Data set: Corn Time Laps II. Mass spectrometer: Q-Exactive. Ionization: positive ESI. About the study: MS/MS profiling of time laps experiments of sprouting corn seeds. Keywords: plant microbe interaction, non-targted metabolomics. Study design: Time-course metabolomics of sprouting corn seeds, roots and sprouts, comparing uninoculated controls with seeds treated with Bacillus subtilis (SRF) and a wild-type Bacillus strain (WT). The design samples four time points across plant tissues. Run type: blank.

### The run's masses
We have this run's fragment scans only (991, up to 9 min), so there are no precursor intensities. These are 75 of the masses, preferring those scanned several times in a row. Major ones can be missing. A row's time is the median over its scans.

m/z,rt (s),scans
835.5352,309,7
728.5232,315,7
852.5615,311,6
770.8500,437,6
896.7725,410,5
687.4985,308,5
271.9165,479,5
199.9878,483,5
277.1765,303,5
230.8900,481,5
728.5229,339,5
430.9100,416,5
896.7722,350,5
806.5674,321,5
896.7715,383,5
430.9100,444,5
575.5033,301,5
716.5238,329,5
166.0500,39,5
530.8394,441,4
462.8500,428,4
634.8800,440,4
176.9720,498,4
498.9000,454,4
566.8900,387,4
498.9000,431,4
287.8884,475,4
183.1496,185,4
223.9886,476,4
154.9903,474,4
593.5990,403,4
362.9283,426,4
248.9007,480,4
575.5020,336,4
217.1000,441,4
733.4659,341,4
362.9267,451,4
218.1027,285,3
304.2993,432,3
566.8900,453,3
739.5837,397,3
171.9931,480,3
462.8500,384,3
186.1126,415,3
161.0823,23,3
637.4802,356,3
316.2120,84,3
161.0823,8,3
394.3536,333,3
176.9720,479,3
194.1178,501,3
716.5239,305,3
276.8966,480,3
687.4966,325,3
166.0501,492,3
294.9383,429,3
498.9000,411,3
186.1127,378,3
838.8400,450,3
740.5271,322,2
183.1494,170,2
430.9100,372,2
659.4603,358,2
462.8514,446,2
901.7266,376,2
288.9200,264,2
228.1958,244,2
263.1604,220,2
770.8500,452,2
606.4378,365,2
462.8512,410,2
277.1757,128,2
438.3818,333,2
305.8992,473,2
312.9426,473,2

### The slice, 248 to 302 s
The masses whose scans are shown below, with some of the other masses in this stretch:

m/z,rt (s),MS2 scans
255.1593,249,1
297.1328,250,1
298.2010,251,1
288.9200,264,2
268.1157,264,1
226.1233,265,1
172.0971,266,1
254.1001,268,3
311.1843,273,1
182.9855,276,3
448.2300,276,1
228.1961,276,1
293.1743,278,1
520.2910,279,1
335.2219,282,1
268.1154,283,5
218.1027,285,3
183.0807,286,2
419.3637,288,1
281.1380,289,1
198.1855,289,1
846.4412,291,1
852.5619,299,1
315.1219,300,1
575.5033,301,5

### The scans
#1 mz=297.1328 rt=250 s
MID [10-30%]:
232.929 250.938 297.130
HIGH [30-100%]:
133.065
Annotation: C15H21O6+; most likely C15H20O6 as [M+H]+. No structure assigned.
Peak formulas, by exact mass: 297.130 C15H21O6+ precursor; 133.065 C9H9O+ (loss of C6H12O5)

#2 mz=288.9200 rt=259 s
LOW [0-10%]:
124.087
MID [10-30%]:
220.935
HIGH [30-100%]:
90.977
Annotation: Likely inorganic or metal-containing ion.

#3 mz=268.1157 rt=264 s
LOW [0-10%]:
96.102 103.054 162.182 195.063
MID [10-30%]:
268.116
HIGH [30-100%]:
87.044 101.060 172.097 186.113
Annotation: Best ion formula, uncertain: C11H19NNaO5+. Another ion of the same compound would help confirm this.
Peak formulas, by exact mass: 268.116 C11H19NNaO5+ precursor; 195.063 C8H12NaO4+ (loss of C3H7NO); 186.113 C9H16NO3+ (loss of C2H3NaO2); 172.097 C8H14NO3+ (loss of C3H5NaO2); 103.054 C8H7+; 101.060 C5H9O2+ (loss of C6H10NNaO3); 87.044 C4H7O2+ (loss of C7H12NNaO3)

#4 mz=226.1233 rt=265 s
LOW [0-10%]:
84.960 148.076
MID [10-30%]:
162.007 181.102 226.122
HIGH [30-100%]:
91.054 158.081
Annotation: Best ion formula, uncertain: C15H16NO+.
Peak formulas, by exact mass: 226.122 C15H16NO+ precursor; 181.102 C14H13+ (loss of CH3NO); 148.076 C9H10NO+ (loss of C6H6); 91.054 C7H7+ (loss of C8H9NO)

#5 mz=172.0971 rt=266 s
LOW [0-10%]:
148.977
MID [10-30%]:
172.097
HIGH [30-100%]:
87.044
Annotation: Composition C8H14NO3+; not identified further. This scan alone may not settle the call.
Peak formulas, by exact mass: 172.097 C8H14NO3+ precursor; 87.044 C4H7O2+ (loss of C4H7NO)

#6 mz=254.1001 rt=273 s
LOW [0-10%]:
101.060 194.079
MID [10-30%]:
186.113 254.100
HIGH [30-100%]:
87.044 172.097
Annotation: Tentatively 2-[acetyl(2-acetyloxyethyl)amino]ethyl acetate, CC(=O)OCCN(CCOC(C)=O)C(C)=O (C10H17NO5, [M+Na]+). Class: Carboxylic acids and derivatives.
Peak formulas, by exact mass: 254.100 C10H17NNaO5+ precursor; 194.079 C8H13NNaO3+ (loss of C2H4O2); 186.113 C9H16NO3+ (loss of CHNaO2); 172.097 C8H14NO3+ (loss of C2H3NaO2); 101.060 C5H9O2+ (loss of C5H8NNaO3); 87.044 C4H7O2+ (loss of C6H10NNaO3)
Possible structures for C10H17NO5 [M+Na]+ (probability): 2-[acetyl(2-acetyloxyethyl)amino]ethyl acetate, CC(=O)OCCN(CCOC(C)=O)C(C)=O (0.65); not listed (0.35)

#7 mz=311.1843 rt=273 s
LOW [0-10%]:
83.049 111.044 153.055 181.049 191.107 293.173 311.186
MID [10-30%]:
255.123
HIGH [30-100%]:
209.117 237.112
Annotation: C17H27O5+; most likely C17H26O5 as [M+H]+. No structure assigned.
Peak formulas, by exact mass: 311.186 C17H27O5+ precursor; 255.123 C13H19O5+ (loss of C4H8); 237.112 C13H17O4+ (loss of C4H10O); 209.117 C12H17O3+ (loss of C5H10O2); 191.107 C12H15O2+ (loss of C5H12O3); 181.049 C9H9O4+ (loss of C8H18O); 153.055 C8H9O3+ (loss of C9H18O2); 111.044 C6H7O2+; 83.049 C5H7O+

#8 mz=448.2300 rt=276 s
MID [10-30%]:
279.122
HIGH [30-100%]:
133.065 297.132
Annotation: C24H34NO7+; most likely C24H30O7 as [M+NH4]+. No structure assigned. Class: Benzene and substituted derivatives.
Peak formulas, by exact mass: 297.132 C15H21O6+ (loss of C9H13NO); 279.122 C15H19O5+ (loss of C9H15NO2); 133.065 C9H9O+

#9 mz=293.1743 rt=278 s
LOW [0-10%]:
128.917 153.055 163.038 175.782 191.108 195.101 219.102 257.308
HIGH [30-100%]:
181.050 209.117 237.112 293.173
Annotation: Elutes with scan 7, and the two masses fit one molecule, C17H26O5, as [M+H]+ there and [M+H-H2O]+ here. So this ion is probably C17H25O4+.
Peak formulas, by exact mass: 293.173 C17H25O4+ precursor; 237.112 C13H17O4+ (loss of C4H8); 219.102 C13H15O3+ (loss of C4H10O); 209.117 C12H17O3+ (loss of C5H8O); 195.101 C11H15O3+ (loss of C6H10O); 191.108 C12H15O2+ (loss of C5H10O2); 181.050 C9H9O4+ (loss of C8H16); 163.038 C9H7O3+ (loss of C8H18O); 153.055 C8H9O3+ (loss of C9H16O)

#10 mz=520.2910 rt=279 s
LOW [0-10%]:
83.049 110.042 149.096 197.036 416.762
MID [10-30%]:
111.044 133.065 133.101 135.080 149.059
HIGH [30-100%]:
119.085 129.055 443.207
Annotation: C28H42NO8+; most likely C28H38O8 as [M+NH4]+. No structure assigned.
Peak formulas, by exact mass: 443.207 C25H31O7+; 149.096 C10H13O+; 149.059 C9H9O2+; 135.080 C9H11O+; 133.101 C10H13+; 133.065 C9H9O+; 129.055 C6H9O3+; 119.085 C9H11+; 111.044 C6H7O2+; 83.049 C5H7O+

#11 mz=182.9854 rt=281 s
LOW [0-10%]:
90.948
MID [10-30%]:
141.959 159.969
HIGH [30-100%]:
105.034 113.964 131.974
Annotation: Likely inorganic or metal-containing ion.

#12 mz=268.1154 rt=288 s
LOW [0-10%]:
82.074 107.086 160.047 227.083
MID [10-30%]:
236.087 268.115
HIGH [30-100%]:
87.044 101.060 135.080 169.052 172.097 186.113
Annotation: Best ion formula, uncertain: C11H19NNaO5+. Another ion of the same compound would help confirm this.
Peak formulas, by exact mass: 268.115 C11H19NNaO5+ precursor; 186.113 C9H16NO3+ (loss of C2H3NaO2); 172.097 C8H14NO3+ (loss of C3H5NaO2); 135.080 C9H11O+; 107.086 C8H11+ (loss of C3H8NNaO5); 101.060 C5H9O2+ (loss of C6H10NNaO3); 87.044 C4H7O2+ (loss of C7H12NNaO3)

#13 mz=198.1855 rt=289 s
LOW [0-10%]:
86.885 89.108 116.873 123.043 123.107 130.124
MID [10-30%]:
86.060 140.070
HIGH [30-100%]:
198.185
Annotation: C12H24NO+; most likely C12H23NO as [M+H]+. No structure assigned.

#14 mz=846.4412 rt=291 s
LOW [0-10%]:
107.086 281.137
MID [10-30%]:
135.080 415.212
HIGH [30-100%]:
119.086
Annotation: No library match. No formula scored well. By mass alone: 119.086 C9H11+, 107.086 C8H11+.

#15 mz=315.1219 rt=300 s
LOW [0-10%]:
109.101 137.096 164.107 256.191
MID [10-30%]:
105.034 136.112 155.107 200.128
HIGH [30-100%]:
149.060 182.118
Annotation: Likely Diethylene glycol dibenzoate, O=C(OCCOCCOC(=O)c1ccccc1)c1ccccc1 (C18H18O5, [M+H]+).
Peak formulas, by exact mass: 149.060 C9H9O2+ (loss of C9H10O3); 137.096 C9H13O+ (loss of C9H6O4); 109.101 C8H13+; 105.034 C7H5O+ benzoyl
Possible structures for C18H18O5 [M+H]+ (probability): Diethylene glycol dibenzoate, O=C(OCCOCCOC(=O)c1ccccc1)c1ccccc1 (0.84); not listed (0.16)

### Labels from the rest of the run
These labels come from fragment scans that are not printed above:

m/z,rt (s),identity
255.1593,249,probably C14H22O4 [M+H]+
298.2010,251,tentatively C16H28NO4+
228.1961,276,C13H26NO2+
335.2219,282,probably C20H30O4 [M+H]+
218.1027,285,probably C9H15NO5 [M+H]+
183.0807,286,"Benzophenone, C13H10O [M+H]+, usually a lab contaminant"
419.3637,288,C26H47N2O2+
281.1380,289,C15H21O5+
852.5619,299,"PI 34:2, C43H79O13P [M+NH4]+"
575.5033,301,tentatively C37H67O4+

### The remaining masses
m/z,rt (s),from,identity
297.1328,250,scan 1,probably C15H20O6 [M+H]+
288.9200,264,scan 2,probably an inorganic or metal-containing ion
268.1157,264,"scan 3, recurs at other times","tentatively C11H19NNaO5+ (perhaps background, or a peak's tail)"
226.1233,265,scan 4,tentatively C15H16NO+
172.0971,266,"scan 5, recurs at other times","probably C8H14NO3+ (perhaps background, or a peak's tail)"
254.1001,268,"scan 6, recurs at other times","tentatively 2-[acetyl(2-acetyloxyethyl)amino]ethyl acetate, C10H17NO5 [M+Na]+, usually a lab contaminant (perhaps background, or a peak's tail)"
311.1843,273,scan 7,probably C17H26O5 [M+H]+
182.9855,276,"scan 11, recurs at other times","probably an inorganic or metal-containing ion (perhaps background, or a peak's tail)"
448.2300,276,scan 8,probably C24H30O7 [M+NH4]+
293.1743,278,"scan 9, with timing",probably [M+H-H2O]+ of the molecule that gives 311.1843 (C17H26O5)
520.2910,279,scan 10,probably C28H38O8 [M+NH4]+
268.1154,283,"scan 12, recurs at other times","tentatively C11H19NNaO5+ (perhaps background, or a peak's tail)"
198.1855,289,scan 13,probably C12H23NO [M+H]+
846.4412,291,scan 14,unknown
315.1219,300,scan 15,"likely Diethylene glycol dibenzoate, C18H18O5 [M+H]+, usually a lab contaminant"

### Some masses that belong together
- At 273 s, 2 masses probably come from one molecule, C17H26O5: 311.1843 [M+H]+ and 293.1743 [M+H-H2O]+.